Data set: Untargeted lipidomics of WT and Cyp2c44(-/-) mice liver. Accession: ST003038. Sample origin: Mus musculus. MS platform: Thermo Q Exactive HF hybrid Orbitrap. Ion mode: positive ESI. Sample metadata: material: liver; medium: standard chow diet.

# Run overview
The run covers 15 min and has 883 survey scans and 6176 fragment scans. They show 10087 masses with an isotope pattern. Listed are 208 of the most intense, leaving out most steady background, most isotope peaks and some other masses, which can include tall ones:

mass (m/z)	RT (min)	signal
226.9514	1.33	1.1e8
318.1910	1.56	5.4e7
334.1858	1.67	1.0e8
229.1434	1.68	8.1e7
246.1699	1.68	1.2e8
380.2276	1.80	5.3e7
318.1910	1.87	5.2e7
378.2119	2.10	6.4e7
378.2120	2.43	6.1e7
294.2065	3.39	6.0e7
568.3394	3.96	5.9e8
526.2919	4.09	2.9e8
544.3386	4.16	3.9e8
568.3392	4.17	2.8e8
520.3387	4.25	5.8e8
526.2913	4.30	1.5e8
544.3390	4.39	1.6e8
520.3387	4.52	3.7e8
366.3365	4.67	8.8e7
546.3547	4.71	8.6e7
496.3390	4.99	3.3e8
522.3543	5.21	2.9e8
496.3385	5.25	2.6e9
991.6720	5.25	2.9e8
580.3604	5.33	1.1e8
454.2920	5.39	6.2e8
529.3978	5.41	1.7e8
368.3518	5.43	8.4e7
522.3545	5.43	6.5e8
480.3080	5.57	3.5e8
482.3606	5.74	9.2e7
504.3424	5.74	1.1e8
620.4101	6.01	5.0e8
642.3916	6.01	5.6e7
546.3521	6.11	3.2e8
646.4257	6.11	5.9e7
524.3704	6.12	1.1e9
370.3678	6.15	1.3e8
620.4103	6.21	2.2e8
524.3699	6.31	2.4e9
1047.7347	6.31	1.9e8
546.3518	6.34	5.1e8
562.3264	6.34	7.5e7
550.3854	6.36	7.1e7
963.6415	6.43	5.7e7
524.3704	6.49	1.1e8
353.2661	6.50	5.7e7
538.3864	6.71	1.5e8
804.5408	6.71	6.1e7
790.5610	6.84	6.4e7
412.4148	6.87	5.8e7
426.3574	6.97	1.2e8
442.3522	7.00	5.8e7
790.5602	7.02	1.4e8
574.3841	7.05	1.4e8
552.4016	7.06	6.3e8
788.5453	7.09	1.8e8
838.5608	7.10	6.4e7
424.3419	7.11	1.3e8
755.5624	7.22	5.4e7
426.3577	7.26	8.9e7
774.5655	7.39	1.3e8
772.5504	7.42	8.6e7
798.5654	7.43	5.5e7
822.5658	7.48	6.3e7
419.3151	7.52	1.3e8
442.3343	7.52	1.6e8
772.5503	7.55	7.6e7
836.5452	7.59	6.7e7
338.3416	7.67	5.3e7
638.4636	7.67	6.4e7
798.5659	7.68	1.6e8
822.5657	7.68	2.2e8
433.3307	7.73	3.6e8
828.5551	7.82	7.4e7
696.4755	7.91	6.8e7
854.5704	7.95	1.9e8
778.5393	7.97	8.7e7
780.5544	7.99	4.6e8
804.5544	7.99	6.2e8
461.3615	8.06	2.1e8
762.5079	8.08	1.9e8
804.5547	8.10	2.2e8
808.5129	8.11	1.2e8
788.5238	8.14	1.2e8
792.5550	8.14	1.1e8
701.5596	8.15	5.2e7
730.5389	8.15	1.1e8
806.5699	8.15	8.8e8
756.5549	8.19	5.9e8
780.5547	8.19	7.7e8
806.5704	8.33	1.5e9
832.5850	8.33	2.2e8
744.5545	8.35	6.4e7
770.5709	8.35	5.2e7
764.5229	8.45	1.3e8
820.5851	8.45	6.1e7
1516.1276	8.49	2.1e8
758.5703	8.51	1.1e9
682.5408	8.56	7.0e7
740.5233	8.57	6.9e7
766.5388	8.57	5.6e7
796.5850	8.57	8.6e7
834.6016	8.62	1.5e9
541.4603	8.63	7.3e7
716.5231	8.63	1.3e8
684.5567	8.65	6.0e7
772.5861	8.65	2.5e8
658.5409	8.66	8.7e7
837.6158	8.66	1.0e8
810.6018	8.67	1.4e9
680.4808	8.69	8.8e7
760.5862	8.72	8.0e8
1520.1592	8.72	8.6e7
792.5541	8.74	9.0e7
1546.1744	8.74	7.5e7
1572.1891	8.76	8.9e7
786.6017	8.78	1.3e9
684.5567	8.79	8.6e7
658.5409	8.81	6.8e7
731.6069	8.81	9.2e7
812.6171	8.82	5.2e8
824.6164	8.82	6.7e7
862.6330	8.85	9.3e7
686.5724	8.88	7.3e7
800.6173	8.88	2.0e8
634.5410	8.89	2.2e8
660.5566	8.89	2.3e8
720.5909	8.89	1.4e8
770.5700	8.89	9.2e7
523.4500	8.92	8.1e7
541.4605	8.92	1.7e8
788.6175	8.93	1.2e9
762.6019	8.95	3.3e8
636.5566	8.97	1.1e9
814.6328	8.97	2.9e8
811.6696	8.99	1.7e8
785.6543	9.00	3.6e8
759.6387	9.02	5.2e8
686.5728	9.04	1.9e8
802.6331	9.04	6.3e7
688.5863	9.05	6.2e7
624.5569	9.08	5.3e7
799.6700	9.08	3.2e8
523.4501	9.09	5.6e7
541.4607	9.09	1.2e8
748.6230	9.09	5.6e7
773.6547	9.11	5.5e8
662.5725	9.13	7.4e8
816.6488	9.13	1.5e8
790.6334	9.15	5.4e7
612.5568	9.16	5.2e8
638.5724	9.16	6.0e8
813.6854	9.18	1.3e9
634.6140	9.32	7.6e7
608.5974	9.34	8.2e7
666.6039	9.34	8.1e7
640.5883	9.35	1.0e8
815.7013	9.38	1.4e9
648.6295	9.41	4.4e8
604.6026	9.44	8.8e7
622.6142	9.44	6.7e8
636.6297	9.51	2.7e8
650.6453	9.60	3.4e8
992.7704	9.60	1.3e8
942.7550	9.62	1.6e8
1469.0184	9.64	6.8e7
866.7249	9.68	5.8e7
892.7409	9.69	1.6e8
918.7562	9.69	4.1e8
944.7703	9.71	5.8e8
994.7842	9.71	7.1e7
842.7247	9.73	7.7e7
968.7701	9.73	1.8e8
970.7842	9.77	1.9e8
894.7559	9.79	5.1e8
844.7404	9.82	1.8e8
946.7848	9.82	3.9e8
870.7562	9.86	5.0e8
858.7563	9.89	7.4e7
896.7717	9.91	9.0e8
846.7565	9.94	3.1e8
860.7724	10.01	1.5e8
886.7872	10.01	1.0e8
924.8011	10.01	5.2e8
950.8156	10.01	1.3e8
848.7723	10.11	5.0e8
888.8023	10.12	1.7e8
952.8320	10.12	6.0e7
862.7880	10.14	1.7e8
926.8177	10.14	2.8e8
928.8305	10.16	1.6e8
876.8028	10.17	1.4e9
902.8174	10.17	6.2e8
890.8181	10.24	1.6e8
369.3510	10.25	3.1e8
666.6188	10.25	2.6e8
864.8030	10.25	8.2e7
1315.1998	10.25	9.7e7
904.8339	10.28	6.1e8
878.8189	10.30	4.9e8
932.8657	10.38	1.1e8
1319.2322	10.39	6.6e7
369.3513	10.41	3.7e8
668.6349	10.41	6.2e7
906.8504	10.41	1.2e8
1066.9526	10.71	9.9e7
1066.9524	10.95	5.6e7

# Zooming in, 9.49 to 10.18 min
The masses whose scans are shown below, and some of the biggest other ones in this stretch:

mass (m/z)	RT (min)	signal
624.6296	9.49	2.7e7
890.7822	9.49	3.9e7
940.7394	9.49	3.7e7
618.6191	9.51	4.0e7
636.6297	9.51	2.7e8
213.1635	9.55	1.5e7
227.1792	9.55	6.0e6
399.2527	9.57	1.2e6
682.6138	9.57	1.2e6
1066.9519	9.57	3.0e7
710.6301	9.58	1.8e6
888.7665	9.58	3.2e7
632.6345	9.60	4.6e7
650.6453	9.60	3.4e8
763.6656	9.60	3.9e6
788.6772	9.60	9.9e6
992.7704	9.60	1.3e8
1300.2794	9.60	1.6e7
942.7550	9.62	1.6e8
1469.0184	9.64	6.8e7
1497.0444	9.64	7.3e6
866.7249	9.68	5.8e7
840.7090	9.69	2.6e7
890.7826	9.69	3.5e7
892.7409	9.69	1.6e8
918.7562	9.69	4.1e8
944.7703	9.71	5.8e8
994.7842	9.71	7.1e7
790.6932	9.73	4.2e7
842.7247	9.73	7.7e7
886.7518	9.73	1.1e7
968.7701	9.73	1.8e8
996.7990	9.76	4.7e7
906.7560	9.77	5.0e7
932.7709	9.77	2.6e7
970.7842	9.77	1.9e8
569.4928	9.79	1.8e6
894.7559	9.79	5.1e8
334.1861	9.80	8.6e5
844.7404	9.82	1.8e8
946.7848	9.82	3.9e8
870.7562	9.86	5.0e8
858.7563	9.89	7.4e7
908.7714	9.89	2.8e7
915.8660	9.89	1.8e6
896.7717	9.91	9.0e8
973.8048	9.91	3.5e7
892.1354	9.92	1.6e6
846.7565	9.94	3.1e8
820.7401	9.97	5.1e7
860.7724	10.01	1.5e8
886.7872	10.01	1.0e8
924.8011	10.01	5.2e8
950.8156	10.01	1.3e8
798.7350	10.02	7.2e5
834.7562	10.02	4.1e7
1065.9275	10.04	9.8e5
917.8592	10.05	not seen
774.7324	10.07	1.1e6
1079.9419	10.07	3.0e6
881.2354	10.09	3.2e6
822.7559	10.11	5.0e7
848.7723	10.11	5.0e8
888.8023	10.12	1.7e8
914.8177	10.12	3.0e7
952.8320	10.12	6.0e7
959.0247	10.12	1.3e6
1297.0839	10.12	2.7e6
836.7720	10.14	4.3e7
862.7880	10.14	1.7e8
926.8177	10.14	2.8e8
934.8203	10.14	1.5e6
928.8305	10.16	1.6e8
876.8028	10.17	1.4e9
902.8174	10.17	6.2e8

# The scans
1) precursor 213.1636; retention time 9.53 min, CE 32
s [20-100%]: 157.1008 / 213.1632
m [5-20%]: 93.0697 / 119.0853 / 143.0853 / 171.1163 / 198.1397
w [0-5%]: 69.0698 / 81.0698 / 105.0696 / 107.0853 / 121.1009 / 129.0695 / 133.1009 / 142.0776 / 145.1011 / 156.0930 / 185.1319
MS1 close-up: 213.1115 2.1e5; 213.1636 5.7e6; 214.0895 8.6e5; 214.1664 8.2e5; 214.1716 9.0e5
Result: The ion is C16H21+. May be an in-source fragment. Estimated probability 1.00.
Peak formulas, by exact mass: m/z 69.0698 C5H9+ (loss of C11H12); m/z 81.0698 C6H9+ (loss of C10H12); m/z 93.0697 C7H9+ (loss of C9H12); m/z 105.0696 C8H9+ (loss of C8H12); m/z 107.0853 C8H11+ (loss of C8H10); m/z 119.0853 C9H11+ (loss of C7H10); m/z 129.0695 C10H9+ (loss of C6H12); m/z 133.1009 C10H13+ (loss of C6H8); m/z 143.0853 C11H11+ (loss of C5H10); m/z 145.1011 C11H13+ (loss of C5H8); m/z 157.1008 C12H13+ (loss of C4H8); m/z 171.1163 C13H15+ (loss of C3H6); m/z 185.1319 C14H17+ (loss of C2H4); m/z 198.1397 C15H18+•; m/z 213.1632 C16H21+ (precursor)

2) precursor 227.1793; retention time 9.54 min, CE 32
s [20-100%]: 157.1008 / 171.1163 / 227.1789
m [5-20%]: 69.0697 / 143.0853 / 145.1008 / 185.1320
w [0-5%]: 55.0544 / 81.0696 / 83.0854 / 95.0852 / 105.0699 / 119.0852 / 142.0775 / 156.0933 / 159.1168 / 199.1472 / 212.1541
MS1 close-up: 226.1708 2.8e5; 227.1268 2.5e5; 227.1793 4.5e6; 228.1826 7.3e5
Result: The ion is C17H23+. Estimated probability 1.00.
Peak formulas, by exact mass: m/z 55.0544 C4H7+ (loss of C13H16); m/z 69.0697 C5H9+ (loss of C12H14); m/z 81.0696 C6H9+ (loss of C11H14); m/z 83.0854 C6H11+ (loss of C11H12); m/z 95.0852 C7H11+ (loss of C10H12); m/z 105.0699 C8H9+ (loss of C9H14); m/z 119.0852 C9H11+ (loss of C8H12); m/z 143.0853 C11H11+ (loss of C6H12); m/z 145.1008 C11H13+ (loss of C6H10); m/z 157.1008 C12H13+ (loss of C5H10); m/z 159.1168 C12H15+ (loss of C5H8); m/z 171.1163 C13H15+ (loss of C4H8); m/z 185.1320 C14H17+ (loss of C3H6); m/z 199.1472 C15H19+ (loss of C2H4); m/z 227.1789 C17H23+ (precursor)
Ranked candidates for C17H24O [M+H-H2O]+: 1,1,4a,6-tetramethyl-3,4,9,9a-tetrahydro-2H-fluoren-9-ol, Cc1ccc2c(c1)C1(C)CCCC(C)(C)C1C2O, p=0.24; 1,4a,7-trimethyl-2,3,4,9,10,10a-hexahydrophenanthren-1-ol, Cc1ccc2c(c1)CCC1C(C)(O)CCCC21C, p=0.04; 1,4a,6-trimethyl-2,3,4,9,10,10a-hexahydrophenanthren-1-ol, Cc1ccc2c(c1)C1(C)CCCC(C)(O)C1CC2, p=0.04; Cc1ccc2c(c1)CCC(C)(O)CCC1(C)CC21, p=0.03; 1,1,4a,9-tetramethyl-2,3,4,9a-tetrahydrofluoren-9-ol, CC1(C)CCCC2(C)c3ccccc3C(C)(O)C12, p=0.03; other, p=0.62

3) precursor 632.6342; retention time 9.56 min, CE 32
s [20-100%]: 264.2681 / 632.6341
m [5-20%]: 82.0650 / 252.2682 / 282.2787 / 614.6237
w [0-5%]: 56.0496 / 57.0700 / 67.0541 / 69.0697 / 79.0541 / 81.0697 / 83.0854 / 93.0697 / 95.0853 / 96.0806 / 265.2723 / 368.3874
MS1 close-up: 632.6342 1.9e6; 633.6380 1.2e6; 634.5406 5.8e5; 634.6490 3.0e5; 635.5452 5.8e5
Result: The ion is C42H82NO2+. Estimated probability 1.00. Likely class: Sphingolipids.
Peak formulas, by exact mass: m/z 82.0650 C5H8N+; m/z 252.2682 C17H34N+; m/z 264.2681 C18H34N+; m/z 282.2787 C18H36NO+; m/z 614.6237 C42H80NO+ (loss of H2O); m/z 632.6341 C42H82NO2+ (precursor)

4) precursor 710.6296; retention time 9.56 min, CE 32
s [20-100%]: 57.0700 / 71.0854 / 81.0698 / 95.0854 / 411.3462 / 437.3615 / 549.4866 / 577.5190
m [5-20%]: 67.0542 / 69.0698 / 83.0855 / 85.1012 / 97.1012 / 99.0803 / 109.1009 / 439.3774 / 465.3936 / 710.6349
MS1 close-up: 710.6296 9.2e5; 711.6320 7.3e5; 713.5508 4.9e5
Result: Level 3: TG 40:1 | C43H80O6 | [M+NH4]+.
Peak formulas, by exact mass: m/z 57.0700 C4H9+; m/z 67.0542 C5H7+; m/z 69.0698 C5H9+; m/z 71.0854 C5H11+; m/z 81.0698 C6H9+; m/z 83.0855 C6H11+; m/z 85.1012 C6H13+; m/z 95.0854 C7H11+; m/z 97.1012 C7H13+; m/z 99.0803 C6H11O+; m/z 109.1009 C8H13+; m/z 411.3462 C25H47O4+; m/z 437.3615 C27H49O4+; m/z 439.3774 C27H51O4+; m/z 465.3936 C29H53O4+; m/z 549.4866 C35H65O4+ (loss of C8H19NO2); m/z 577.5190 C37H69O4+ (loss of C6H15NO2); m/z 710.6349 C43H84NO6+ (precursor)

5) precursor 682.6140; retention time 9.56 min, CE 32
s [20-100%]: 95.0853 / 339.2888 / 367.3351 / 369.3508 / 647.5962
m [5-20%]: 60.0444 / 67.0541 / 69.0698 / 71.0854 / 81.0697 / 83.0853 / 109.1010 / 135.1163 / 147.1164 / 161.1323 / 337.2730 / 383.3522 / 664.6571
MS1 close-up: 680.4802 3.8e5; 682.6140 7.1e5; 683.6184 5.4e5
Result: Ion formula probably C45H80NO3+. The call may need more than this one scan. Estimated probability 0.52.
Peak formulas, by exact mass: m/z 67.0541 C5H7+; m/z 69.0698 C5H9+; m/z 71.0854 C5H11+; m/z 81.0697 C6H9+; m/z 83.0853 C6H11+; m/z 95.0853 C7H11+; m/z 109.1010 C8H13+; m/z 135.1163 C10H15+; m/z 147.1164 C11H15+; m/z 161.1323 C12H17+; m/z 337.2730 C21H37O3+; m/z 339.2888 C21H39O3+; m/z 367.3351 C27H43+; m/z 369.3508 C27H45+; m/z 383.3522 C24H47O3+; m/z 647.5962 C45H77NO+•

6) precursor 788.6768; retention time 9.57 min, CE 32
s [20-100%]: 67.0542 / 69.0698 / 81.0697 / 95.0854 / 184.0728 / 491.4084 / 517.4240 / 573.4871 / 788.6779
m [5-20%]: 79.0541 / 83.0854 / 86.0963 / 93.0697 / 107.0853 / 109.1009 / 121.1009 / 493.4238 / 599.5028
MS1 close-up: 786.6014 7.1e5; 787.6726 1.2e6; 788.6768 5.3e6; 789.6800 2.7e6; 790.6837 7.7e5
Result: The ion is best explained as C49H90NO6+.
Peak formulas, by exact mass: m/z 67.0542 C5H7+; m/z 69.0698 C5H9+; m/z 79.0541 C6H7+; m/z 81.0697 C6H9+; m/z 83.0854 C6H11+; m/z 86.0963 C5H12N+; m/z 93.0697 C7H9+; m/z 95.0854 C7H11+; m/z 107.0853 C8H11+; m/z 109.1009 C8H13+; m/z 491.4084 C31H55O4+; m/z 493.4238 C31H57O4+; m/z 517.4240 C33H57O4+; m/z 573.4871 C37H65O4+; m/z 599.5028 C39H67O4+ (loss of C10H23NO2); m/z 788.6779 C49H90NO6+ (precursor)

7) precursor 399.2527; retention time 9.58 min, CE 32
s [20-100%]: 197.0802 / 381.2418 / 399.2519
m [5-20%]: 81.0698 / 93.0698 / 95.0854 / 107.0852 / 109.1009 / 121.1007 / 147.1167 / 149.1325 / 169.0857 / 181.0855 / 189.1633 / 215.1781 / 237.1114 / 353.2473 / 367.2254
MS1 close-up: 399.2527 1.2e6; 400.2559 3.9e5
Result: The ion is C25H35O4+. Estimated probability 0.98.
Peak formulas, by exact mass: m/z 81.0698 C6H9+; m/z 93.0698 C7H9+; m/z 95.0854 C7H11+; m/z 107.0852 C8H11+; m/z 109.1009 C8H13+; m/z 147.1167 C11H15+; m/z 149.1325 C11H17+; m/z 169.0857 C9H13O3+; m/z 181.0855 C10H13O3+; m/z 189.1633 C14H21+; m/z 197.0802 C10H13O4+; m/z 215.1781 C16H23+ (loss of C9H12O4); m/z 237.1114 C13H17O4+ (loss of C12H18); m/z 353.2473 C24H33O2+ (loss of CH2O2); m/z 367.2254 C24H31O3+ (loss of CH4O); m/z 381.2418 C25H33O3+ (loss of H2O); m/z 399.2519 C25H35O4+ (precursor)

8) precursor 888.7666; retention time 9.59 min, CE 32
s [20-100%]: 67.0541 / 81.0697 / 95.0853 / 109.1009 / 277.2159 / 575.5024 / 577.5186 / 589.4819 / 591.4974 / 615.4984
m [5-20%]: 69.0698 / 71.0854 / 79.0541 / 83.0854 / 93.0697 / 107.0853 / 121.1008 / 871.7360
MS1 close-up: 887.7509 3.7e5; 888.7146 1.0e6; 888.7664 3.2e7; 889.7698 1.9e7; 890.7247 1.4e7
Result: The ion is C55H102NO7+. Estimated probability 1.00.
Peak formulas, by exact mass: m/z 67.0541 C5H7+; m/z 69.0698 C5H9+; m/z 71.0854 C5H11+; m/z 79.0541 C6H7+; m/z 81.0697 C6H9+; m/z 83.0854 C6H11+; m/z 93.0697 C7H9+; m/z 95.0853 C7H11+; m/z 107.0853 C8H11+; m/z 109.1009 C8H13+; m/z 277.2159 C18H29O2+; m/z 575.5024 C37H67O4+; m/z 577.5186 C37H69O4+; m/z 589.4819 C37H65O5+; m/z 591.4974 C37H67O5+; m/z 615.4984 C39H67O5+; m/z 871.7360 C55H99O7+ (loss of NH3)

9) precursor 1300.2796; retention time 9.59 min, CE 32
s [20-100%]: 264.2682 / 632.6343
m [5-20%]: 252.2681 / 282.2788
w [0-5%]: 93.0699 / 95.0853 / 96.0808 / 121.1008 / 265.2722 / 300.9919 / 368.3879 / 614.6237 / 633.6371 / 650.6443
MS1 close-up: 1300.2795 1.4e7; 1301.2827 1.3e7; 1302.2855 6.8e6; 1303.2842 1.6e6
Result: The ion is C84H167N2O6+. Estimated probability 0.96.
Peak formulas, by exact mass: m/z 252.2681 C17H34N+; m/z 264.2682 C18H34N+; m/z 282.2788 C18H36NO+

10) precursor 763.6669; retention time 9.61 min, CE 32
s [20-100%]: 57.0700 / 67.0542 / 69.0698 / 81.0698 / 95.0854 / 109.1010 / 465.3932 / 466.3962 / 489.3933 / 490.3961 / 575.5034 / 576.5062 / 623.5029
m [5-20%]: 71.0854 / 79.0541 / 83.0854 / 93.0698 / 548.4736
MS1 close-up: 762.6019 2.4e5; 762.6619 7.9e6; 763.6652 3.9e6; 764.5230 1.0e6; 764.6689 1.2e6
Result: The ion is C47H88NO6+. The selected precursor is its M+1 isotope peak. Estimated probability 0.91.

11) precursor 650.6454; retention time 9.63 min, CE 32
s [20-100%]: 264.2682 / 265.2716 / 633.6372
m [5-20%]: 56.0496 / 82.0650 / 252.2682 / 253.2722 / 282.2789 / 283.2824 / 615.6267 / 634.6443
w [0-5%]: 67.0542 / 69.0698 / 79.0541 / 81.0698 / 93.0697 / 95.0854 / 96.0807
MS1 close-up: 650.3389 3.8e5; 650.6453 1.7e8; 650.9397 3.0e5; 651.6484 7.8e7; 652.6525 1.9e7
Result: ceramide; Cer 18:1;O2/24:0; C42H83NO3; [M+H]+.
Peak formulas, by exact mass: m/z 56.0496 C3H6N+; m/z 67.0542 C5H7+; m/z 81.0698 C6H9+; m/z 82.0650 C5H8N+; m/z 252.2682 C17H34N+; m/z 264.2682 C18H34N+; m/z 282.2789 C18H36NO+

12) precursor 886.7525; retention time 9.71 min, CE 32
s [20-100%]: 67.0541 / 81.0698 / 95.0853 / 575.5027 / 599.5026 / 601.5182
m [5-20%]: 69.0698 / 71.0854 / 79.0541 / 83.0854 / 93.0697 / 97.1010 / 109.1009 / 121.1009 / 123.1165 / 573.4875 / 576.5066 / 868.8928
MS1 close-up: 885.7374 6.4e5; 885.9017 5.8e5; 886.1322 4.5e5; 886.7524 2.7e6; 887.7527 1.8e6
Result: C55H100NO7+; most likely C55H96O7 as [M+NH4]+. No structure assigned. Estimated probability 0.94. Likely class: Glycerolipids.
Peak formulas, by exact mass: m/z 67.0541 C5H7+; m/z 69.0698 C5H9+; m/z 71.0854 C5H11+; m/z 79.0541 C6H7+; m/z 81.0698 C6H9+; m/z 83.0854 C6H11+; m/z 93.0697 C7H9+; m/z 95.0853 C7H11+; m/z 97.1010 C7H13+; m/z 109.1009 C8H13+; m/z 573.4875 C37H65O4+; m/z 575.5027 C37H67O4+; m/z 599.5026 C39H67O4+; m/z 601.5182 C39H69O4+

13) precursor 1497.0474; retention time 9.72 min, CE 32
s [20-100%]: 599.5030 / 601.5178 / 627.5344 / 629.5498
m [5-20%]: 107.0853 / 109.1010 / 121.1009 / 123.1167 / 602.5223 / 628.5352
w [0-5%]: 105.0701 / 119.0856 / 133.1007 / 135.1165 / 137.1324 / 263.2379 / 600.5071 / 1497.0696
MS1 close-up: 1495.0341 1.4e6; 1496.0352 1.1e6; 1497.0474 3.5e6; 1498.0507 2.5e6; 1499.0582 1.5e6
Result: The ion is C83H152NO17P2+. Much of the strong signal is not assigned to this ion.

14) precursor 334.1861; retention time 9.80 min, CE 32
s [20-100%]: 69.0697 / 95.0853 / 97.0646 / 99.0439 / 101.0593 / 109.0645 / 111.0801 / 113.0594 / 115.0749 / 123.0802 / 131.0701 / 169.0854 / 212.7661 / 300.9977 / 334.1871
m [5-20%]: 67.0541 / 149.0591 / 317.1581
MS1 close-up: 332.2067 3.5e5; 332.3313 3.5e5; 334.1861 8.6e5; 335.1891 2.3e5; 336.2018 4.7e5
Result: C15H28NO7+; most likely C15H24O7 as [M+NH4]+. No structure assigned. Estimated probability 0.87.
Peak formulas, by exact mass: m/z 67.0541 C5H7+; m/z 69.0697 C5H9+; m/z 95.0853 C7H11+; m/z 97.0646 C6H9O+; m/z 99.0439 C5H7O2+; m/z 101.0593 C5H9O2+; m/z 109.0645 C7H9O+; m/z 111.0801 C7H11O+; m/z 113.0594 C6H9O2+; m/z 115.0749 C6H11O2+; m/z 131.0701 C6H11O3+; m/z 149.0591 C9H9O2+; m/z 169.0854 C9H13O3+ (loss of C6H15NO4); m/z 317.1581 C15H25O7+ (loss of NH3); m/z 334.1871 C15H28NO7+ (precursor)

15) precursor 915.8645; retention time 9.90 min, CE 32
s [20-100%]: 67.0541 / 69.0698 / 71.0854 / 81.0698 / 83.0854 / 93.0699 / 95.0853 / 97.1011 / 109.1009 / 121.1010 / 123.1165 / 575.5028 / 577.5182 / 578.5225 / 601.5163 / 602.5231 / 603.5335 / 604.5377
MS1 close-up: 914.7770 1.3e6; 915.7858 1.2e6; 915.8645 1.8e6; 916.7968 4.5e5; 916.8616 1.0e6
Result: Fragments with one fitting formula: 109.1009 C8H13+, 97.1011 C7H13+, 95.0853 C7H11+, 93.0699 C7H9+, 83.0854 C6H11+, 81.0698 C6H9+, 71.0854 C5H11+, 69.0698 C5H9+, 67.0541 C5H7+.

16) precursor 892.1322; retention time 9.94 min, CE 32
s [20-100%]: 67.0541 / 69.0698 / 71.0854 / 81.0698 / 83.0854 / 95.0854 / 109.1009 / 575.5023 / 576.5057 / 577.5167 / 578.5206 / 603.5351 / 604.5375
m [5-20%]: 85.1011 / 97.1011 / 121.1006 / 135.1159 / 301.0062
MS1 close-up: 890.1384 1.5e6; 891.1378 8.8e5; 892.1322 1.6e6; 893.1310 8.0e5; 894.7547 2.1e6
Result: Fragments with one fitting formula: 135.1159 C10H15+, 109.1009 C8H13+, 97.1011 C7H13+, 95.0854 C7H11+, 85.1011 C6H13+, 83.0854 C6H11+, 81.0698 C6H9+, 71.0854 C5H11+, 69.0698 C5H9+, 67.0541 C5H7+.

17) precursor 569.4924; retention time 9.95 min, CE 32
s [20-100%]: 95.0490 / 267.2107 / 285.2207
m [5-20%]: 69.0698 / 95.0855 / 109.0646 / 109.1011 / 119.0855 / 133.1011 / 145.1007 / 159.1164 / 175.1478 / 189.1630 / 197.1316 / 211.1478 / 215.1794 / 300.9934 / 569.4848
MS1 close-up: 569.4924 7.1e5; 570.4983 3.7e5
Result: Ion formula probably C38H65O3+. Estimated probability 0.86.
Peak formulas, by exact mass: m/z 69.0698 C5H9+; m/z 95.0490 C6H7O+; m/z 95.0855 C7H11+; m/z 109.0646 C7H9O+; m/z 109.1011 C8H13+; m/z 119.0855 C9H11+; m/z 133.1011 C10H13+; m/z 145.1007 C11H13+; m/z 159.1164 C12H15+; m/z 175.1478 C13H19+; m/z 189.1630 C14H21+; m/z 197.1316 C15H17+; m/z 211.1478 C16H19+; m/z 215.1794 C16H23+; m/z 267.2107 C20H27+; m/z 285.2207 C20H29O+

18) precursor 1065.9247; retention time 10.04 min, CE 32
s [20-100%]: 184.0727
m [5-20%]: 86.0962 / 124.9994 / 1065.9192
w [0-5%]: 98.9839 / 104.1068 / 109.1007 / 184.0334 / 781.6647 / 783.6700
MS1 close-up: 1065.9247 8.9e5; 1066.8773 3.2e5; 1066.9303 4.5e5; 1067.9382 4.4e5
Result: Tentatively CCCCCCCCC=CCCCCCCCCCCCCCC(=O)NC(COP(=O)(O)OCC[N+](C)(C)C)C(C=CCCCCCCCCCCCC)OC(=O)CCCCCCCCCCCCCCCCC or a related isomer (C64H125N2O7P, [M+H]+). Estimated probability 0.51.
Peak formulas, by exact mass: m/z 86.0962 C5H12N+; m/z 124.9994 C2H6O4P+; m/z 184.0727 C5H15NO4P+; m/z 1065.9192 C64H126N2O7P+ (precursor)

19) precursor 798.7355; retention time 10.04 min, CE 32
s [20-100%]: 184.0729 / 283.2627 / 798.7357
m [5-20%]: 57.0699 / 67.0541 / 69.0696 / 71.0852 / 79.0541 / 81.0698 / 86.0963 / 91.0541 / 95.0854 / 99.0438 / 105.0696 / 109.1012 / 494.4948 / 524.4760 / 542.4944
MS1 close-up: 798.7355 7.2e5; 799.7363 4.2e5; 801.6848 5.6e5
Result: Fragments with one fitting formula: 109.1012 C8H13+, 105.0696 C8H9+, 95.0854 C7H11+, 91.0541 C7H7+, 86.0963 C5H12N+, 81.0698 C6H9+, 79.0541 C6H7+, 71.0852 C5H11+, 69.0696 C5H9+, 67.0541 C5H7+, 57.0699 C4H9+.

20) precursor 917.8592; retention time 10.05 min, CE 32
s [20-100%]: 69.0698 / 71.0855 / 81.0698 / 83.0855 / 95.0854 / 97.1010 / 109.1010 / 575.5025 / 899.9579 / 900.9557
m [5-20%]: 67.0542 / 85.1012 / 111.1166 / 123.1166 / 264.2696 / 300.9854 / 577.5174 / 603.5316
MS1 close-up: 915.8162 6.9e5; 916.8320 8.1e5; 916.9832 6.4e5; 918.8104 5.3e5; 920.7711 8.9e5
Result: Fragments with one fitting formula: 111.1166 C8H15+, 109.1010 C8H13+, 97.1010 C7H13+, 95.0854 C7H11+, 85.1012 C6H13+, 83.0855 C6H11+, 81.0698 C6H9+, 71.0855 C5H11+, 69.0698 C5H9+, 67.0542 C5H7+.

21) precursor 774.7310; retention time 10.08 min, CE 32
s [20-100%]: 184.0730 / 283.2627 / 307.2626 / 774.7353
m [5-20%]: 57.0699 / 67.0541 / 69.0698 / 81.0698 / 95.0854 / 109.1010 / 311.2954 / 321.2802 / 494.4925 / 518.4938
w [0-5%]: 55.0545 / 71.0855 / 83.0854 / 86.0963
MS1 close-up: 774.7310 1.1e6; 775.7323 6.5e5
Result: Fragments with one fitting formula: 109.1010 C8H13+, 95.0854 C7H11+, 86.0963 C5H12N+, 83.0854 C6H11+, 81.0698 C6H9+, 71.0855 C5H11+, 69.0698 C5H9+, 67.0541 C5H7+, 57.0699 C4H9+, 55.0545 C4H7+.

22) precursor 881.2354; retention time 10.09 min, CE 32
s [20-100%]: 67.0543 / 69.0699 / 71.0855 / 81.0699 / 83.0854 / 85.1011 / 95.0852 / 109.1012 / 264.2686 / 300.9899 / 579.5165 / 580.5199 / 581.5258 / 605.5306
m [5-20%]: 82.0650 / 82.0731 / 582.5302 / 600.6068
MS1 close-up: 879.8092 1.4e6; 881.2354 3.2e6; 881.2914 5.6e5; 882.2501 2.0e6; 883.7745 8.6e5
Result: Fragments with one fitting formula: 109.1012 C8H13+, 95.0852 C7H11+, 85.1011 C6H13+, 83.0854 C6H11+, 82.0650 C5H8N+, 81.0699 C6H9+, 71.0855 C5H11+, 69.0699 C5H9+, 67.0543 C5H7+.

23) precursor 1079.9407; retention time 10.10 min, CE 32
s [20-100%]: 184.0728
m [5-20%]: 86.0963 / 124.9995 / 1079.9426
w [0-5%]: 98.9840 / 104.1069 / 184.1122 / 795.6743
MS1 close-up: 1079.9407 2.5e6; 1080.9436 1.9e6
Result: Ion formula probably C65H128N2O7P+. Estimated probability 0.71.
Peak formulas, by exact mass: m/z 86.0963 C5H12N+; m/z 124.9995 C2H6O4P+; m/z 184.0728 C5H15NO4P+; m/z 1079.9426 C65H128N2O7P+ (precursor)

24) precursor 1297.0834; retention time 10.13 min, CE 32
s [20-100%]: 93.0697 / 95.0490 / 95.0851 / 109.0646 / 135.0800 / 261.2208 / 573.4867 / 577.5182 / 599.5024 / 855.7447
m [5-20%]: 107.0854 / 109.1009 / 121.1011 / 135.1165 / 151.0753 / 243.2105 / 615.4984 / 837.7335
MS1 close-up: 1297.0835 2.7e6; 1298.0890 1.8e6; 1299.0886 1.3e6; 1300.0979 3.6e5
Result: Fragments with one fitting formula: 135.1165 C10H15+, 109.1009 C8H13+, 107.0854 C8H11+, 95.0851 C7H11+, 93.0697 C7H9+.

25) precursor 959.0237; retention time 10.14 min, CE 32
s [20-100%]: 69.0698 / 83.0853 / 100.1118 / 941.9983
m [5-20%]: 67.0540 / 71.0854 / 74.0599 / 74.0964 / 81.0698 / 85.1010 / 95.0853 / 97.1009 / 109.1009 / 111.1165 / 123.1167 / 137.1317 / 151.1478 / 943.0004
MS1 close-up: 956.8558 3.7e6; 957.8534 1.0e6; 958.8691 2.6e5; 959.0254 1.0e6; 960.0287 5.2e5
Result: Neutral losses: NH3 to 941.9983. Fragments with one fitting formula: 151.1478 C11H19+, 137.1317 C10H17+, 111.1165 C8H15+, 109.1009 C8H13+, 100.1118 C6H14N+, 97.1009 C7H13+, 95.0853 C7H11+, 85.1010 C6H13+, 83.0853 C6H11+, 81.0698 C6H9+, 74.0964 C4H12N+, 74.0599 C3H8NO+, 71.0854 C5H11+, 69.0698 C5H9+, 67.0540 C5H7+.

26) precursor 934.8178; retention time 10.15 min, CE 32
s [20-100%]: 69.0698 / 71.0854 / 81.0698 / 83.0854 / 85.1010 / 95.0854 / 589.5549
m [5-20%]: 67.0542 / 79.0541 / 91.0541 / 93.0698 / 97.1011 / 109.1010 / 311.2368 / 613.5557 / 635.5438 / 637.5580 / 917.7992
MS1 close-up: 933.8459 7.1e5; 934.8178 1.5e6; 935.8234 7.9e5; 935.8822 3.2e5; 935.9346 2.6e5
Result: Ion formula probably C61H108NO5+.
Peak formulas, by exact mass: m/z 67.0542 C5H7+; m/z 69.0698 C5H9+; m/z 71.0854 C5H11+; m/z 79.0541 C6H7+; m/z 81.0698 C6H9+; m/z 83.0854 C6H11+; m/z 85.1010 C6H13+; m/z 91.0541 C7H7+; m/z 93.0698 C7H9+; m/z 95.0854 C7H11+; m/z 97.1011 C7H13+; m/z 109.1010 C8H13+; m/z 311.2368 C22H31O+; m/z 589.5549 C39H73O3+; m/z 613.5557 C41H73O3+; m/z 637.5580 C43H73O3+; m/z 917.7992 C61H105O5+ (loss of NH3)

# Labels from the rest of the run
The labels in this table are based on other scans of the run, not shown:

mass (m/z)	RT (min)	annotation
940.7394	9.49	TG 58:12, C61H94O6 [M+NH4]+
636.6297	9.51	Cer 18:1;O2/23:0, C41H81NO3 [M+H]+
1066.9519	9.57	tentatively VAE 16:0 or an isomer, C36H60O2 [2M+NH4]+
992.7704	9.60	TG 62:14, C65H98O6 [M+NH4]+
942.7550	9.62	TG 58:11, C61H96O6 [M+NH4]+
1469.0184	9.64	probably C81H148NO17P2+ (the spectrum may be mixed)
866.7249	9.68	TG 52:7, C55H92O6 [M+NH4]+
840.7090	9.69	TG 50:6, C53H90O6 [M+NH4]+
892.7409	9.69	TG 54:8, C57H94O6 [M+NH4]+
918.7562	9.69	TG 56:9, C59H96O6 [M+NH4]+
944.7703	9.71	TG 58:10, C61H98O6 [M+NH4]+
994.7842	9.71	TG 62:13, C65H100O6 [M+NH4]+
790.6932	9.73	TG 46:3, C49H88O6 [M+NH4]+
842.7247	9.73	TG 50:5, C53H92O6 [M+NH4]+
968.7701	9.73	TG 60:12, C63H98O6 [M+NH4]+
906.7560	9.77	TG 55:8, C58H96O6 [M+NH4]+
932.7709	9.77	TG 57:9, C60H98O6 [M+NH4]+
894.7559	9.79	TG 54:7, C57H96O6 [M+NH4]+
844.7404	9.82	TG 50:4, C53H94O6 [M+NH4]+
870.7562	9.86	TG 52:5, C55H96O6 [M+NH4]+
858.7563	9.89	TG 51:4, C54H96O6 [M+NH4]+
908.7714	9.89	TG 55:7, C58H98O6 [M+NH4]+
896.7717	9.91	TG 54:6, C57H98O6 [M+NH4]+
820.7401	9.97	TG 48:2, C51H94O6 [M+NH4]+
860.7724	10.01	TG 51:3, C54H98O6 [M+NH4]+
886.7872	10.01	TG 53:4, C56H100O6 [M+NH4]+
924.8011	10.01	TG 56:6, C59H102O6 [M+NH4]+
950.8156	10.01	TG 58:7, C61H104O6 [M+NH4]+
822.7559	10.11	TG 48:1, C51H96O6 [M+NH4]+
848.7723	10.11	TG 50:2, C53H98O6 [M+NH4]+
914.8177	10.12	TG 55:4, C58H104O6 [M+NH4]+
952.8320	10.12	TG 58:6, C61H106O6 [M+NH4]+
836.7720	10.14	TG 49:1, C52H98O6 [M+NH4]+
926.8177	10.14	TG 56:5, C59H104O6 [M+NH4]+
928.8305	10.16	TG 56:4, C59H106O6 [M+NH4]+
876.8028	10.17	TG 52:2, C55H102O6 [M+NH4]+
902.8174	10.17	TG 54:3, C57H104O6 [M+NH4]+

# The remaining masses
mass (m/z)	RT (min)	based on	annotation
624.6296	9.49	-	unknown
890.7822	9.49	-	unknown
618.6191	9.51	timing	probably [M+H-H2O]+ of the molecule that gives 636.6297 (Cer 18:1;O2/23:0)
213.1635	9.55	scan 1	C16H21+
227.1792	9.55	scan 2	C17H23+
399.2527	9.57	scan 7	C25H35O4+
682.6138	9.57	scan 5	tentatively C45H80NO3+
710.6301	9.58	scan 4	TG 40:1, C43H80O6 [M+NH4]+
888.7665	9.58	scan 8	C55H102NO7+
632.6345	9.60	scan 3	C42H82NO2+
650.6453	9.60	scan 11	Cer 18:1;O2/24:0, C42H83NO3 [M+H]+
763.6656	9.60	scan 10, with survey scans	probably an isotope peak of 762.6617
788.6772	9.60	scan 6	C49H90NO6+
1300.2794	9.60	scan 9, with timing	probably [2M+H]+ of the molecule that gives 650.6453 (Cer 18:1;O2/24:0)
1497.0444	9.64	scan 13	probably C83H152NO17P2+ (the spectrum may be mixed)
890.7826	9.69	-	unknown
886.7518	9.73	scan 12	probably C55H96O7 [M+NH4]+
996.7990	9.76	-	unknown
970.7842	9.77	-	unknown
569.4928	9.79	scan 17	tentatively C38H65O3+
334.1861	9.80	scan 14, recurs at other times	probably C15H24O7 [M+NH4]+ (perhaps background, or a peak's tail)
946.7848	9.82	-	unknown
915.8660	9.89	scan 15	unknown
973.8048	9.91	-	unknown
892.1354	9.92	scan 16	unknown
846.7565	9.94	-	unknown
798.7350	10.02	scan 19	unknown
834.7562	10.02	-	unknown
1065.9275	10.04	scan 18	tentatively CCCCCCCCC=CCCCCCCCCCCCCCC(=O)NC(COP(=O)(O)OCC[N+](C)(C)C)C(C=CCCCCCCCCCCCC)OC(=O)CCCCCCCCCCCCCCCCC or an isomer, C64H125N2O7P [M+H]+
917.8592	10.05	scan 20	unknown
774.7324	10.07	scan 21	unknown
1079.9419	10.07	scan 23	tentatively C65H128N2O7P+
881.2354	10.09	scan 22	unknown
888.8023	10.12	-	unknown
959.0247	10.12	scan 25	unknown
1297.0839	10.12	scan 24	unknown
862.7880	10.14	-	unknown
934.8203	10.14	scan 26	tentatively C61H108NO5+

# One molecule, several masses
- At 9.51 min, 2 masses probably come from one molecule, Cer 18:1;O2/23:0 (C41H81NO3): 636.6297 [M+H]+ and 618.6191 [M+H-H2O]+.
- At 9.60 min, 2 masses probably come from one molecule, Cer 18:1;O2/24:0 (C42H83NO3): 650.6453 [M+H]+ and 1300.2794 [2M+H]+.